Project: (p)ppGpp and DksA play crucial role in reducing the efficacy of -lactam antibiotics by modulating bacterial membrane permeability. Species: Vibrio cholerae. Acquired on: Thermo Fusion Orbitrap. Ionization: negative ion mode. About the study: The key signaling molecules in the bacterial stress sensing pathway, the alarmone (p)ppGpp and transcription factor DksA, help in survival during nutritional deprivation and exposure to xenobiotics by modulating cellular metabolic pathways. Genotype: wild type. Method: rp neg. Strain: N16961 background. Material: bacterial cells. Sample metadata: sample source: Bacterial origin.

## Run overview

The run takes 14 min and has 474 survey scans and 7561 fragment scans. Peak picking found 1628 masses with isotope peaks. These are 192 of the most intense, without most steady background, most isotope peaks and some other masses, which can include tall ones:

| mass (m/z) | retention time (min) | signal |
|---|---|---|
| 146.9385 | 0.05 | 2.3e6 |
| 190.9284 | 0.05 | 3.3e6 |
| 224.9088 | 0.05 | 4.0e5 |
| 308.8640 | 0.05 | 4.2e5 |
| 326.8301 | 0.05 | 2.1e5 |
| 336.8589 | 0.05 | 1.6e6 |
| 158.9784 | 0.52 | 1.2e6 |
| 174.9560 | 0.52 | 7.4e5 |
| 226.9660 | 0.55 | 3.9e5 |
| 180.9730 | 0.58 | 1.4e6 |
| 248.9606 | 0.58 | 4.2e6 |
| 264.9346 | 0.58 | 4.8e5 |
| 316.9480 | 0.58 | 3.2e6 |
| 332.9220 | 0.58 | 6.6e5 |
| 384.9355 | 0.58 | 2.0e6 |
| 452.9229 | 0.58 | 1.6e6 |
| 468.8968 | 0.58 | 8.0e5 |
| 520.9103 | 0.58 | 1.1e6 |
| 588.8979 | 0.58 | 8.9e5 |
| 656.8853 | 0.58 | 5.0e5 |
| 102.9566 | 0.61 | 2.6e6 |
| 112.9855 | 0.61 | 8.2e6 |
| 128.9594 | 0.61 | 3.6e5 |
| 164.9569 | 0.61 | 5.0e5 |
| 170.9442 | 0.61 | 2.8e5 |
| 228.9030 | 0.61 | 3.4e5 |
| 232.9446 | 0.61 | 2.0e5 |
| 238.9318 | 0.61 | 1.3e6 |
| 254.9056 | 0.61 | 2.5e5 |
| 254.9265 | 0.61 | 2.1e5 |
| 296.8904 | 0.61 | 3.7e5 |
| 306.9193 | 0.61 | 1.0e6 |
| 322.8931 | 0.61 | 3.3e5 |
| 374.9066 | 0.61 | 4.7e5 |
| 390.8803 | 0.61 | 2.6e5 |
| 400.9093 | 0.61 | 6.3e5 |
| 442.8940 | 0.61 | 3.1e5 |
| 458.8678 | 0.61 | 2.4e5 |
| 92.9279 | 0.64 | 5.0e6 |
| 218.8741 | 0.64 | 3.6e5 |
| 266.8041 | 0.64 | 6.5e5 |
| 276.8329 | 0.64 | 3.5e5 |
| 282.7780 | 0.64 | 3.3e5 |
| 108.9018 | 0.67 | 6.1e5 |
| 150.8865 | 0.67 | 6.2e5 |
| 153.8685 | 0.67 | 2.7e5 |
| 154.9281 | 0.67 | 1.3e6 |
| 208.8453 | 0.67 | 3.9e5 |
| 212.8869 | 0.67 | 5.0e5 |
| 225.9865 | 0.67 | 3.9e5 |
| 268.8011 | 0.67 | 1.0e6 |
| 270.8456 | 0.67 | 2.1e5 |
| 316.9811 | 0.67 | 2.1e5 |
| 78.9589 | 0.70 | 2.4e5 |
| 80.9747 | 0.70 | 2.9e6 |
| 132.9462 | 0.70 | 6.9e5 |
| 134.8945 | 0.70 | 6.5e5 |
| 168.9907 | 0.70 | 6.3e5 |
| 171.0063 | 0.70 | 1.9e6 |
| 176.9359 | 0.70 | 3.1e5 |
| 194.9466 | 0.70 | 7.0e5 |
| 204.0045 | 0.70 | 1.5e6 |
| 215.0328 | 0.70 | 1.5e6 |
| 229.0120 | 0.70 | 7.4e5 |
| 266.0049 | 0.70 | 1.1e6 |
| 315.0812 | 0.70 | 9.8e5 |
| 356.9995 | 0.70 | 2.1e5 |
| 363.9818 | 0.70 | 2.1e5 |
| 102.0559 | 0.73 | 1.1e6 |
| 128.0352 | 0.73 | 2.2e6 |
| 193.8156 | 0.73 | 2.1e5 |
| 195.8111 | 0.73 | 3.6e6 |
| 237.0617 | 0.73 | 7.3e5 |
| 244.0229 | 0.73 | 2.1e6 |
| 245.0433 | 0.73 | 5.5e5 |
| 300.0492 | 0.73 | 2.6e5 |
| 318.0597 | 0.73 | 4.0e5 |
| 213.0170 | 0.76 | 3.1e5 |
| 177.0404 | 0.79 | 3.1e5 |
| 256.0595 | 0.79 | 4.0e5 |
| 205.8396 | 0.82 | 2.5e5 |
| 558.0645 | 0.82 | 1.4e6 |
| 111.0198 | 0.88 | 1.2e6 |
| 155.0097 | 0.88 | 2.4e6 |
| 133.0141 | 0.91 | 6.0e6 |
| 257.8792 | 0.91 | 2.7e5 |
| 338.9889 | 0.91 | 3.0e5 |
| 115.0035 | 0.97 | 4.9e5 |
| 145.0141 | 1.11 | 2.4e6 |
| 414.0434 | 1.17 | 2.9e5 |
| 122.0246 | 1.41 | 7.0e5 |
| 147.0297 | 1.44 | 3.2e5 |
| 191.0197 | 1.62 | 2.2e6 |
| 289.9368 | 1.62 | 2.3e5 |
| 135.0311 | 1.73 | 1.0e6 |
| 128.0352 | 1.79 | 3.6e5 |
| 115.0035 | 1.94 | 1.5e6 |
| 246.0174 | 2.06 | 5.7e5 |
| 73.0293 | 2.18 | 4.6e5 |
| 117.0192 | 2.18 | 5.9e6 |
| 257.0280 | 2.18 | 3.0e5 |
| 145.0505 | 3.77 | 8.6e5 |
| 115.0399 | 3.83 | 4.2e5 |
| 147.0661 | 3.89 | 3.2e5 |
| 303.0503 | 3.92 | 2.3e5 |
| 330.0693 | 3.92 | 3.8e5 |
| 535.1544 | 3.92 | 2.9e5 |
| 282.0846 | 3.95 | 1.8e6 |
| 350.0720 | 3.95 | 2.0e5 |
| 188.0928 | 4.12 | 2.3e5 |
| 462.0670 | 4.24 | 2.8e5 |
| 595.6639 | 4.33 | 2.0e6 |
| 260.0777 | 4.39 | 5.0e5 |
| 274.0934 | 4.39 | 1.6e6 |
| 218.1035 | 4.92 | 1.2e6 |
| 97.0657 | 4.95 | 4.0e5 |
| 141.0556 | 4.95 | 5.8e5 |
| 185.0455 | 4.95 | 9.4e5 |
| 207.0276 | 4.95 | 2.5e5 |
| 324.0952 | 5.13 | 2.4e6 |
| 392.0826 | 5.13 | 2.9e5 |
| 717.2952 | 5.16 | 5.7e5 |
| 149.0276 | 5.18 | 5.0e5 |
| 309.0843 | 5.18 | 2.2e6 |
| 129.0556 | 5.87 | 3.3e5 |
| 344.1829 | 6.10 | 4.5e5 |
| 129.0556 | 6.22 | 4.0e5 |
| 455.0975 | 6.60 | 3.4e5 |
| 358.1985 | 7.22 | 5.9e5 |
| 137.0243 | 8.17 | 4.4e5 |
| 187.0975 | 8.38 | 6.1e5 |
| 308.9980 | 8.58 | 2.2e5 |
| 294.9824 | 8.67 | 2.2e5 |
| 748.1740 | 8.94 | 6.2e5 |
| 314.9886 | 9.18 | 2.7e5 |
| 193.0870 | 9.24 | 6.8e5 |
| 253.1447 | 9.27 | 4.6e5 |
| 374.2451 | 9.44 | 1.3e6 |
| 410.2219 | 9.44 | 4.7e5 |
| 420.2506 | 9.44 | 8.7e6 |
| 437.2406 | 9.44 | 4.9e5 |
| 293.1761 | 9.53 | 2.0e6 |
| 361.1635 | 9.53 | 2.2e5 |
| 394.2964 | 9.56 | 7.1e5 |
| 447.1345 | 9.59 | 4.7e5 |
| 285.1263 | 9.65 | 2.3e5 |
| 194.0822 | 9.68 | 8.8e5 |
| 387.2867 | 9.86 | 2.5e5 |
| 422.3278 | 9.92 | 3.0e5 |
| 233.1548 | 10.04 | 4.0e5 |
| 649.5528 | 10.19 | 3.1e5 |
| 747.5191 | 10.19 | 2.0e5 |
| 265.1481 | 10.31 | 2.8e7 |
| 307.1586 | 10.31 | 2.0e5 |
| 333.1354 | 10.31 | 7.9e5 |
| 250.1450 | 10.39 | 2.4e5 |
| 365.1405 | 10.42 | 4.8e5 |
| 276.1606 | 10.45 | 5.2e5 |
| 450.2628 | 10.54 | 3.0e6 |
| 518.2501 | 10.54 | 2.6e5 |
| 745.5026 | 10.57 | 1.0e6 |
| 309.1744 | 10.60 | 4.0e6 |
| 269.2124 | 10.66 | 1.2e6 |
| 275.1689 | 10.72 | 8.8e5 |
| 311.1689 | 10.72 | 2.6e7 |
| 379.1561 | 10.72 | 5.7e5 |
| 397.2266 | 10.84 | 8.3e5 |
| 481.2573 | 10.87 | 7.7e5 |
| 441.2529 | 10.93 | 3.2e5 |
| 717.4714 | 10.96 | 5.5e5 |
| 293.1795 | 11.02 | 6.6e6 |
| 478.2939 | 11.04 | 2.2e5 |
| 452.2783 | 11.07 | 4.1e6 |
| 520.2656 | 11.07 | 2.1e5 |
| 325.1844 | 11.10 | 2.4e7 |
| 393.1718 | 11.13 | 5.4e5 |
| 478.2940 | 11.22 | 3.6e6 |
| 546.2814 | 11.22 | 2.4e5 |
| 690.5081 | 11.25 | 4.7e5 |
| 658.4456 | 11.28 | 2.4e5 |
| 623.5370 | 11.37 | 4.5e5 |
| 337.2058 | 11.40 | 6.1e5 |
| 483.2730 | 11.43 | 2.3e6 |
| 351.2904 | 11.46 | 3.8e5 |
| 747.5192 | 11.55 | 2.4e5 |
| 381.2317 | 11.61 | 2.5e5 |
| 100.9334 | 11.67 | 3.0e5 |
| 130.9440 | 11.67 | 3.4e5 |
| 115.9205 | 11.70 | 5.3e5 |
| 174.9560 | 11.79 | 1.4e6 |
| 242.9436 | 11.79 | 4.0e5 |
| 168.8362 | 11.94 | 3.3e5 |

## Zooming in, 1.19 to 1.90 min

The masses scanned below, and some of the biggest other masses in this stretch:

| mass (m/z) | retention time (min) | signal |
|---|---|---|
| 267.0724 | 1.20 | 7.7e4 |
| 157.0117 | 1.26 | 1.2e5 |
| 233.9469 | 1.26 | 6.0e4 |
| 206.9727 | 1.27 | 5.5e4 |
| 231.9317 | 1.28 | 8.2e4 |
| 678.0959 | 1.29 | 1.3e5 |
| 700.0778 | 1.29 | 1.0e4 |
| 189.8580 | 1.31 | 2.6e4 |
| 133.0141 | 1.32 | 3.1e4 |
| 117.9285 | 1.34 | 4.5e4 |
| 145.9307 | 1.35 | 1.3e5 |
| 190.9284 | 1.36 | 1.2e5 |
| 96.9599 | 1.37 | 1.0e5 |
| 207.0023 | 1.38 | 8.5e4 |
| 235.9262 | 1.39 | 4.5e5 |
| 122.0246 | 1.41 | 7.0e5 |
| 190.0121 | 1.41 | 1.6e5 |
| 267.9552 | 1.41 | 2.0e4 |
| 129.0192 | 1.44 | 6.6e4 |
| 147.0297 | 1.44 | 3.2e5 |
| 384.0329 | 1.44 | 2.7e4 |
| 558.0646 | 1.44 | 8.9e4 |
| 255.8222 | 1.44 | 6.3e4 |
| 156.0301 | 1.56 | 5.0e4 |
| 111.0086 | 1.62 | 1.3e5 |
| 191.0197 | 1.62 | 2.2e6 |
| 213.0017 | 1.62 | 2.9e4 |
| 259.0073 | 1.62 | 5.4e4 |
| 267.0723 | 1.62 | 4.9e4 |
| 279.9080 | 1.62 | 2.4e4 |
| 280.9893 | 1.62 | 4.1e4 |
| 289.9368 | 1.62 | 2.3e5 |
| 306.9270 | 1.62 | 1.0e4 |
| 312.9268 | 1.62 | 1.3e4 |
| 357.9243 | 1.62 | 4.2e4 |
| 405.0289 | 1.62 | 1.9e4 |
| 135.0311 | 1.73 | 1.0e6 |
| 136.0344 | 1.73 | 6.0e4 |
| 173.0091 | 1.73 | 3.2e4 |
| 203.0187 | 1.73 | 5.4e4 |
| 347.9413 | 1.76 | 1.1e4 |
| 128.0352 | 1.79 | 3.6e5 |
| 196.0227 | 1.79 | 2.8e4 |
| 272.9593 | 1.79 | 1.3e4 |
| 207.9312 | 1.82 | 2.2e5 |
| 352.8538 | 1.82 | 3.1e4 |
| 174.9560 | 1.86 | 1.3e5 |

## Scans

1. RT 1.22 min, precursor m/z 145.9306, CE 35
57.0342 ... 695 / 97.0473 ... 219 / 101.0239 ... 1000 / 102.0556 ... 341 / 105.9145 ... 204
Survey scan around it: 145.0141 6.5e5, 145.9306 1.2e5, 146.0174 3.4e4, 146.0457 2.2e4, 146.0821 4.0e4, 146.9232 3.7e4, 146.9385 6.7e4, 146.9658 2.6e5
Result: Likely inorganic or metal-containing ion. This scan alone may not settle the call. Estimated probability 0.78.

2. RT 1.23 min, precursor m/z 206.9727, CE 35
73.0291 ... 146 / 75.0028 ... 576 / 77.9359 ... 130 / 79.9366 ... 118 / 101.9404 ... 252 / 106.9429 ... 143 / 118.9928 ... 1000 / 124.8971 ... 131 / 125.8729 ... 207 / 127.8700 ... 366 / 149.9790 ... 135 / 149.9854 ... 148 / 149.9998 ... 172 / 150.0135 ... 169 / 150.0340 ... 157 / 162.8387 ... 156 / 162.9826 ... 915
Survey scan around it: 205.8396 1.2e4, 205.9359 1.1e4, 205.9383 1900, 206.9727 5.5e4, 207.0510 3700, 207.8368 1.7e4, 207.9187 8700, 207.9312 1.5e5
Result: Likely inorganic or metal-containing ion. This scan alone may not settle the call. Estimated probability 0.78.

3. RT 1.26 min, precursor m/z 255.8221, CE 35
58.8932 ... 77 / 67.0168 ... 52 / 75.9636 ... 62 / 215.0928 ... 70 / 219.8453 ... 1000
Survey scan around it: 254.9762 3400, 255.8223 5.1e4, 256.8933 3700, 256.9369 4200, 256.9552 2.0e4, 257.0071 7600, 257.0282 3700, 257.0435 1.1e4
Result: Likely inorganic or metal-containing ion. Estimated probability 0.65.

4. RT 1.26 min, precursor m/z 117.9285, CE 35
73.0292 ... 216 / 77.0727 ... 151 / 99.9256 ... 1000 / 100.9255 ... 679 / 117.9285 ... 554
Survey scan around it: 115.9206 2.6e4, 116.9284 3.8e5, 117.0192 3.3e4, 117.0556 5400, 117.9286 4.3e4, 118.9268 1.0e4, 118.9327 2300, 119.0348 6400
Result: Likely inorganic or metal-containing ion. Estimated probability 0.80.

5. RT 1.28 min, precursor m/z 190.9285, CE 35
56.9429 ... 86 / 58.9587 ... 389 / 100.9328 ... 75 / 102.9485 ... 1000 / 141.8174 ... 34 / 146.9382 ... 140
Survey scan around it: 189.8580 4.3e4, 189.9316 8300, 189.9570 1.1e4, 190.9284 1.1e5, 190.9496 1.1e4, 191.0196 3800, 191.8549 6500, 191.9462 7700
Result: Likely inorganic or metal-containing ion. Estimated probability 0.80.

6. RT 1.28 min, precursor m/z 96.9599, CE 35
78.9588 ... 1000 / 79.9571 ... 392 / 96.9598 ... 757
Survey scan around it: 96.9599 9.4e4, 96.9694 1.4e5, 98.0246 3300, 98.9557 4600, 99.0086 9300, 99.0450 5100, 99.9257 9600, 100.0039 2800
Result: Likely inorganic or metal-containing ion. Estimated probability 0.65. The spectrum may be mixed.

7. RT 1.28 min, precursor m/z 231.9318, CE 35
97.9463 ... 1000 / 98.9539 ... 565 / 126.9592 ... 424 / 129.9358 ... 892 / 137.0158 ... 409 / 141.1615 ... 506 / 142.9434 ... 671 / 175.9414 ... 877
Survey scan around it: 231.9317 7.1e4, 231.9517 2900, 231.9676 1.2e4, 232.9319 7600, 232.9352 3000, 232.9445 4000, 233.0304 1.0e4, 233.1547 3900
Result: Likely inorganic or metal-containing ion. Estimated probability 0.80.

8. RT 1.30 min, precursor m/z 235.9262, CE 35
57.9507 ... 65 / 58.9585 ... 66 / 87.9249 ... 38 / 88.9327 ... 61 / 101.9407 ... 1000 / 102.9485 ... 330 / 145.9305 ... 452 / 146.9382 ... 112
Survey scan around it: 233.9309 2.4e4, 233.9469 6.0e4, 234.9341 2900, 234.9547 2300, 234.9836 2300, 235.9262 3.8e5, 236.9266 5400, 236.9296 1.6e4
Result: Likely inorganic or metal-containing ion. Estimated probability 0.80.

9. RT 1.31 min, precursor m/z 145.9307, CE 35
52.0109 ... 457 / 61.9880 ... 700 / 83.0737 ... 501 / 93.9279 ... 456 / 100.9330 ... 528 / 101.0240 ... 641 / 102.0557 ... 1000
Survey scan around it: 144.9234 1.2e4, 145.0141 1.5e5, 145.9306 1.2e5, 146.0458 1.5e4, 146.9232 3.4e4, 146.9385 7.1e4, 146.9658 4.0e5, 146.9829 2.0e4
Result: Likely inorganic or metal-containing ion. This scan alone may not settle the call. Estimated probability 0.78.

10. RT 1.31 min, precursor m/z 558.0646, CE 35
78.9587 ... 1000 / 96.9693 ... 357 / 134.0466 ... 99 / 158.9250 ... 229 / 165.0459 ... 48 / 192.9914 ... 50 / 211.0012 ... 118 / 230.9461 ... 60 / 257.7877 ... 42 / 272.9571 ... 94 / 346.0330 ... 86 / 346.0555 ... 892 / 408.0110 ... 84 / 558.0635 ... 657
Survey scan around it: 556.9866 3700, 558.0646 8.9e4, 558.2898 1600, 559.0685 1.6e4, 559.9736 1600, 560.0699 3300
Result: Putatively Adenosine 5'-diphosphoribose (C15H23N5O14P2, [M-H]-): Nc1ncnc2c1ncn2C1OC(COP(=O)(O)OP(=O)(O)OCC2OC(O)C(O)C2O)C(O)C1O The spectrum does not separate it from Nc1ncnc2c1ncn2C1OC(COP(=O)(O)OP(=O)(O)OCC(O)C(O)C(O)C=O)C(O)C1O.
Peak assignments: m/z 78.9587 O3P- | m/z 96.9693 H2O4P- | m/z 134.0466 C5H4N5- | m/z 211.0012 C5H8O7P- | m/z 230.9461 C3H5O8P2- | m/z 346.0555 C10H13N5O7P- | m/z 408.0110 C10H12N5O9P2- | m/z 558.0635 C15H22N5O14P2- precursor

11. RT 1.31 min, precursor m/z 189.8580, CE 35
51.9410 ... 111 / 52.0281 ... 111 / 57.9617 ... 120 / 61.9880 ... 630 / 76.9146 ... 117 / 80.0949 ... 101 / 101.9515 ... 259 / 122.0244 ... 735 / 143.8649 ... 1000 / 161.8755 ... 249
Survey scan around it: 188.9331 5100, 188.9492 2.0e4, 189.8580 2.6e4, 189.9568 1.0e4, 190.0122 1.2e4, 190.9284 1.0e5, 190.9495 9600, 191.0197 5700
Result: Likely inorganic or metal-containing ion. This scan alone may not settle the call. Estimated probability 0.78. The spectrum may be mixed.

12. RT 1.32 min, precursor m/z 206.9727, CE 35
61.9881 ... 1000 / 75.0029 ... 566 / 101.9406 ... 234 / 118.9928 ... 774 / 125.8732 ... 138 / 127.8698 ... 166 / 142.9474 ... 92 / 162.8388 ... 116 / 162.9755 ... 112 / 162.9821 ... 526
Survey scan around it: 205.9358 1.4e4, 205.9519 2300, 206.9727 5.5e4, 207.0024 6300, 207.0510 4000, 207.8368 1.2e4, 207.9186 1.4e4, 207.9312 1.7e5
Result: Likely inorganic or metal-containing ion. This scan alone may not settle the call. Estimated probability 0.78.

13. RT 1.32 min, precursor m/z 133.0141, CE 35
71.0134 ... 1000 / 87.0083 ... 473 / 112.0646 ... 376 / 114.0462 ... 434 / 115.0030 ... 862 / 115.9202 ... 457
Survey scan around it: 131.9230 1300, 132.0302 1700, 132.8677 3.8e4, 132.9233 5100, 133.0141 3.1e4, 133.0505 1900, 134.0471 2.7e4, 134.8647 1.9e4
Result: Ion formula C4H5O5-; adduct and structure open. Estimated probability 1.00.
Peak assignments: m/z 71.0134 C3H3O2- (loss of CH2O3) | m/z 87.0083 C3H3O3- (loss of CH2O2) | m/z 115.0030 C4H3O4- (loss of H2O)

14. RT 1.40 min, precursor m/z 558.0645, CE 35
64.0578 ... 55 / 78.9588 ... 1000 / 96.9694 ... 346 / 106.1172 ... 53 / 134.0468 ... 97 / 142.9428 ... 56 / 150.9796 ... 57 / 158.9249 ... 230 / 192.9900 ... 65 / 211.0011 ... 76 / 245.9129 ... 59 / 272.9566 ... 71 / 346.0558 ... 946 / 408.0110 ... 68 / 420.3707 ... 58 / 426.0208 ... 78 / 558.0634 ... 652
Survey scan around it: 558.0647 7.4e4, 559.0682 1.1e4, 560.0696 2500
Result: Putatively Adenosine 5'-diphosphoribose (C15H23N5O14P2, [M-H]-): Nc1ncnc2c1ncn2C1OC(COP(=O)(O)OP(=O)(O)OCC2OC(O)C(O)C2O)C(O)C1O Ambiguous: Nc1ncnc2c1ncn2C1OC(COP(=O)(O)OP(=O)(O)OCC(O)C(O)C(O)C=O)C(O)C1O fits too. Compound class: Nucleosides, nucleotides, and analogues / Purine nucleotides.
Peak assignments: m/z 78.9588 O3P- | m/z 96.9694 H2O4P- | m/z 134.0468 C5H4N5- | m/z 150.9796 C3H4O5P- | m/z 192.9900 C5H6O6P- | m/z 211.0011 C5H8O7P- | m/z 272.9566 C5H7O9P2- | m/z 408.0110 C10H12N5O9P2- | m/z 426.0208 C10H14N5O10P2- | m/z 558.0634 C15H22N5O14P2- precursor

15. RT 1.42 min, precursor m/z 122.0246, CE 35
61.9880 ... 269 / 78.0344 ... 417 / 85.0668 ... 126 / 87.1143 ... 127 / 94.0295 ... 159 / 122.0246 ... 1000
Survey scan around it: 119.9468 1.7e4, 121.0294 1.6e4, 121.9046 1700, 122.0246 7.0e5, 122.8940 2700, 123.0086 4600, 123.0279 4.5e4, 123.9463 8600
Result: Ion formula C6H4NO2-; adduct and structure open. Estimated probability 1.00.
Peak assignments: m/z 78.0344 C5H4N- (loss of CO2) | m/z 94.0295 C5H4NO- (loss of CO) | m/z 122.0246 C6H4NO2- precursor

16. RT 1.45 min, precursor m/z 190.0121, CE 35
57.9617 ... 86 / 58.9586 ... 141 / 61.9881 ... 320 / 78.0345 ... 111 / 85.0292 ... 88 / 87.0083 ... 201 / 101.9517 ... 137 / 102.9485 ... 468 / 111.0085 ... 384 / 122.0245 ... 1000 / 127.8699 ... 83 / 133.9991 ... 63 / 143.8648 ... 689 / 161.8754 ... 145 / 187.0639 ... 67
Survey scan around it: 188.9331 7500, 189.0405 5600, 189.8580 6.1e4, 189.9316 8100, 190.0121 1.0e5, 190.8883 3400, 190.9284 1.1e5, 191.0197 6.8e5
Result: Ion formula C7H5NNaO4-; adduct and structure open. Another ion of the same compound would help confirm this. Estimated probability 0.98.
Peak assignments: m/z 78.0345 C5H4N- | m/z 85.0292 C4H5O2- | m/z 87.0083 C3H3O3- | m/z 111.0085 C5H3O3- (loss of C2H2NNaO) | m/z 122.0245 C6H4NO2- (loss of CHNaO2)

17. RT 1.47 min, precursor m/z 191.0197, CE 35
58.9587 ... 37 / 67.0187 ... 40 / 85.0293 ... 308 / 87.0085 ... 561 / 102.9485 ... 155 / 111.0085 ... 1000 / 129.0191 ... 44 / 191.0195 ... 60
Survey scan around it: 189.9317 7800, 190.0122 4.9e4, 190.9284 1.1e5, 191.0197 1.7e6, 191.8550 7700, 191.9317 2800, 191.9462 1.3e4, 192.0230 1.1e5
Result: C6H8O7, seen as [M-H]-. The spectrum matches Citric acid, O=C(O)CC(O)(CC(=O)O)C(=O)O (MSI level 2). A positional isomer or stereoisomer could give the same spectrum.
Peak assignments: m/z 85.0293 C4H5O2- | m/z 87.0085 C3H3O3- | m/z 111.0085 C5H3O3- (loss of CH4O4) | m/z 129.0191 C5H5O4- (loss of CH2O3) | m/z 191.0195 C6H7O7- precursor

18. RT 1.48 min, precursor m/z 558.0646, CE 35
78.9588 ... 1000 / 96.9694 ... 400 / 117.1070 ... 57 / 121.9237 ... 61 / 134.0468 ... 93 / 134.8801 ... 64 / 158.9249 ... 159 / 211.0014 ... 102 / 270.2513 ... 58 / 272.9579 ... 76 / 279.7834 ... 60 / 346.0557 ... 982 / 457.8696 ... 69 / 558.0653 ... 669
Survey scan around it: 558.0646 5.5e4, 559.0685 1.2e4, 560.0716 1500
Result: Level 2: Adenosine 5'-diphosphoribose | C15H23N5O14P2 | [M-H]- | Nc1ncnc2c1ncn2C1OC(COP(=O)(O)OP(=O)(O)OCC2OC(O)C(O)C2O)C(O)C1O Could also be Nc1ncnc2c1ncn2C1OC(COP(=O)(O)OP(=O)(O)OCC(O)C(O)C(O)C=O)C(O)C1O.
Peak assignments: m/z 78.9588 O3P- | m/z 96.9694 H2O4P- | m/z 134.0468 C5H4N5- | m/z 346.0557 C10H13N5O7P- | m/z 558.0653 C15H22N5O14P2- precursor

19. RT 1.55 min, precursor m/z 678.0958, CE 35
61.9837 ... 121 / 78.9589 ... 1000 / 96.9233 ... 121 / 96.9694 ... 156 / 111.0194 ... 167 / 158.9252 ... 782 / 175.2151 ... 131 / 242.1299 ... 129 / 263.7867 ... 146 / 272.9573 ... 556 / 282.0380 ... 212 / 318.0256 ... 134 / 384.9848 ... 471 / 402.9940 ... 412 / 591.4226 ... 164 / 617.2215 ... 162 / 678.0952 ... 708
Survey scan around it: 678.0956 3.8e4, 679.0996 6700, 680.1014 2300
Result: Ion C20H30N3O19P2-, likely [M-H]- of C20H31N3O19P2; structure open. Estimated probability 0.96. Class: Pyrimidine nucleotides.
Peak assignments: m/z 78.9589 O3P- | m/z 96.9694 H2O4P- | m/z 111.0194 C4H3N2O2- | m/z 242.1299 C14H16N3O- | m/z 282.0380 C8H13NO8P- | m/z 678.0952 C20H30N3O19P2- precursor
Ranked candidates for C20H31N3O19P2 [M-H]-: UDP-N-acetylmuramic acid, CC(=O)NC1C(OP(=O)(O)OP(=O)(O)OCC2OC(n3ccc(=O)[nH]c3=O)C(O)C2O)OC(CO)C(O)C1OC(C)C(=O)O 0.51 | CC(=O)NC1C(OP(=O)(O)OP(=O)(O)OCC2OC(n3ccc(=O)[nH]c3=O)C(O)C2O)OC(CO)C(O)C1OC(=O)CCO 0.07 | not listed 0.42

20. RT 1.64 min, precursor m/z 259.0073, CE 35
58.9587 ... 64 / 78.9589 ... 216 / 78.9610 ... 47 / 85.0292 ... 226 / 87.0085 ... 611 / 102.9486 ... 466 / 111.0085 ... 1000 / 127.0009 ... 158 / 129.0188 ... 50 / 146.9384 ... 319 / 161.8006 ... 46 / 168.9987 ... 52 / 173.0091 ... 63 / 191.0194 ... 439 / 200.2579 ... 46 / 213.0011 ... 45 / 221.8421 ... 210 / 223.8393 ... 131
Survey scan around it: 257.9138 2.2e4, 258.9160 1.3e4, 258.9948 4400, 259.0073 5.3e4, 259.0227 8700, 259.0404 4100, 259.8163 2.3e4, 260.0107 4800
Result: Comes out with scan 17, and the two masses fit one molecule, C6H8O7, as [M-H]- there and [M-H+HCOONa]- here. The ion is then C7H8NaO9-.
Peak assignments: m/z 85.0292 C4H5O2- | m/z 87.0085 C3H3O3- | m/z 111.0085 C5H3O3- | m/z 127.0009 C3H4NaO4- | m/z 129.0188 C5H5O4- | m/z 173.0091 C6H5O6- (loss of CH3NaO3) | m/z 191.0194 C6H7O7- (loss of CHNaO2) | m/z 213.0011 C6H6NaO7- (loss of CH2O2)

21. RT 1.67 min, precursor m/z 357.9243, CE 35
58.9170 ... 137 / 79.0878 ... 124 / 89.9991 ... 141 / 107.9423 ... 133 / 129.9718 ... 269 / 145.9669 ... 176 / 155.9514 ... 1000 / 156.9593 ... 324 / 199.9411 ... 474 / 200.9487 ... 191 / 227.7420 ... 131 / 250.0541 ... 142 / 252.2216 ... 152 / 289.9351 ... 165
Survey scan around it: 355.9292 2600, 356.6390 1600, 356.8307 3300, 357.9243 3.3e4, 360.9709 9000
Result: Likely inorganic or metal-containing ion. Estimated probability 0.65.

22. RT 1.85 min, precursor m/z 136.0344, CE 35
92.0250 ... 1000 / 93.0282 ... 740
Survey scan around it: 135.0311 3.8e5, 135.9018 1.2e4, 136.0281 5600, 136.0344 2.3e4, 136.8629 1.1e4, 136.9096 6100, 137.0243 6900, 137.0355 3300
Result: Ion formula C5H3N4O-; adduct and structure open. What was isolated is the M+1 isotope of that ion. Estimated probability 0.98.

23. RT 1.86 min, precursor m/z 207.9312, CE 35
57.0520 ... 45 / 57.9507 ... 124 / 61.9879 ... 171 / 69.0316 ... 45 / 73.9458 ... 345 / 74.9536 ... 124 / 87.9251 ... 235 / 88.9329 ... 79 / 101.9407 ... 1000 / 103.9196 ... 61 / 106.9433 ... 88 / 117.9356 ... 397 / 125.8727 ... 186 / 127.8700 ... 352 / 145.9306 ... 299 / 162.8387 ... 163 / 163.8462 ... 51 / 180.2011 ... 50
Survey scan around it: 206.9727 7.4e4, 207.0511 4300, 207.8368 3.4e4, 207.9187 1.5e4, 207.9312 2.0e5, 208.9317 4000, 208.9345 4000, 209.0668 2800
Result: Likely inorganic or metal-containing ion. Estimated probability 0.80.

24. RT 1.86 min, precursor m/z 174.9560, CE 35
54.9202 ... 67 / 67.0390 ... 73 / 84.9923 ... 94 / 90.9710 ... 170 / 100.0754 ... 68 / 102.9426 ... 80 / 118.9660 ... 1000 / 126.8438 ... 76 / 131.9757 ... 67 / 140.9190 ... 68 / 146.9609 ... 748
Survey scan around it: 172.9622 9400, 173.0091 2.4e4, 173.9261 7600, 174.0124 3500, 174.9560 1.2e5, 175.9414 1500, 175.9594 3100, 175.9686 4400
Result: Likely calcium adduct ion: CaC3H3O6-. Estimated probability 0.89.

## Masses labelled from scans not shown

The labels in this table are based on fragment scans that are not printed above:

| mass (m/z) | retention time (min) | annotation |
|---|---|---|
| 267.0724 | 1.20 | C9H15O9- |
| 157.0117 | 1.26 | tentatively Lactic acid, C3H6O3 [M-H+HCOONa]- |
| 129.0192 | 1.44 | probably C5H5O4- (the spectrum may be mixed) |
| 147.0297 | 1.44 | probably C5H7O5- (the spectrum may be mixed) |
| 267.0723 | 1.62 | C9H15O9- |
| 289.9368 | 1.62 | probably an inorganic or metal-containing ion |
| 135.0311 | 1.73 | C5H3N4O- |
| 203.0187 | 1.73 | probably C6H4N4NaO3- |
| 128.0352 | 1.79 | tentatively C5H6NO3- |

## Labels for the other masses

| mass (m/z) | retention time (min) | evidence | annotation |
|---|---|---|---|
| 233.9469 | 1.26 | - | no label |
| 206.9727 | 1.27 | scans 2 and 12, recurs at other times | probably an inorganic or metal-containing ion (perhaps background, or a peak's tail) |
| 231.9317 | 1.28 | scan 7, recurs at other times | probably an inorganic or metal-containing ion (perhaps background, or a peak's tail) |
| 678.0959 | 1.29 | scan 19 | probably C20H31N3O19P2 [M-H]- |
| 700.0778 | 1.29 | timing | probably [M+Na-2H]- of the molecule that gives 678.0959 (C20H31N3O19P2) |
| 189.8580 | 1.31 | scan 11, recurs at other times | probably an inorganic or metal-containing ion (perhaps background, or a peak's tail) |
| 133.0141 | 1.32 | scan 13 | C4H5O5- |
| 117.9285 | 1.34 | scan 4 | probably an inorganic or metal-containing ion |
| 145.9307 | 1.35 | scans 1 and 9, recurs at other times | probably an inorganic or metal-containing ion (perhaps background, or a peak's tail) |
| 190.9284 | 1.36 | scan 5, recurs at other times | probably an inorganic or metal-containing ion (perhaps background, or a peak's tail) |
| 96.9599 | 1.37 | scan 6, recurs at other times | probably an inorganic or metal-containing ion (perhaps background, or a peak's tail) |
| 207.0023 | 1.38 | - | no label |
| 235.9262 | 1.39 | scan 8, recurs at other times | probably an inorganic or metal-containing ion (perhaps background, or a peak's tail) |
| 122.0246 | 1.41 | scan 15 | C6H4NO2- |
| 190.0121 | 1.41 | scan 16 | probably C7H5NNaO4- |
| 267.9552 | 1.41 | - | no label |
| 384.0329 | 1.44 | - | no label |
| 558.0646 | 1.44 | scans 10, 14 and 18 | putatively Adenosine 5'-diphosphoribose or an isomer, C15H23N5O14P2 [M-H]- |
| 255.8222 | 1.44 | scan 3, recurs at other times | probably an inorganic or metal-containing ion (perhaps background, or a peak's tail) |
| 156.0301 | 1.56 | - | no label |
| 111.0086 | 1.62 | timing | probably an in-source fragment of the molecule that gives 191.0197 (putatively Citric acid) |
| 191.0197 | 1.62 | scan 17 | putatively Citric acid, C6H8O7 [M-H]- |
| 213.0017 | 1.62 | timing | probably [M+Na-2H]- of the molecule that gives 191.0197 (putatively Citric acid) |
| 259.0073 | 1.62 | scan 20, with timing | probably [M-H+HCOONa]- of the molecule that gives 191.0197 (putatively Citric acid) |
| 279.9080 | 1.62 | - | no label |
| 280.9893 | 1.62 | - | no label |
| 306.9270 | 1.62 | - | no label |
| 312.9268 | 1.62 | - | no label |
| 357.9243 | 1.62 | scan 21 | probably an inorganic or metal-containing ion |
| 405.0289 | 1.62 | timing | probably [2M+Na-2H]- of the molecule that gives 191.0197 (putatively Citric acid) |
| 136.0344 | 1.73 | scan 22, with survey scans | probably an isotope peak of 135.0311 |
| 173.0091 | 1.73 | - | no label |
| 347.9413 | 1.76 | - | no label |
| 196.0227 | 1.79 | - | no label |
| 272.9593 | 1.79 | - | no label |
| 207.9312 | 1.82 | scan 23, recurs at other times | probably an inorganic or metal-containing ion (perhaps background, or a peak's tail) |
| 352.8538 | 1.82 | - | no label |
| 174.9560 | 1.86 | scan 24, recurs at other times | probably a calcium adduct ion (perhaps background, or a peak's tail) |

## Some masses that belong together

- At 1.29 min, 2 masses probably come from one molecule, C20H31N3O19P2: 678.0959 [M-H]- and 700.0778 [M+Na-2H]-.
- At 1.62 min, 5 masses probably come from one molecule, putatively Citric acid (C6H8O7): 191.0197 [M-H]-, 213.0017 [M+Na-2H]-, 259.0073 [M-H+HCOONa]-, 405.0289 [2M+Na-2H]- and 111.0086 fragment.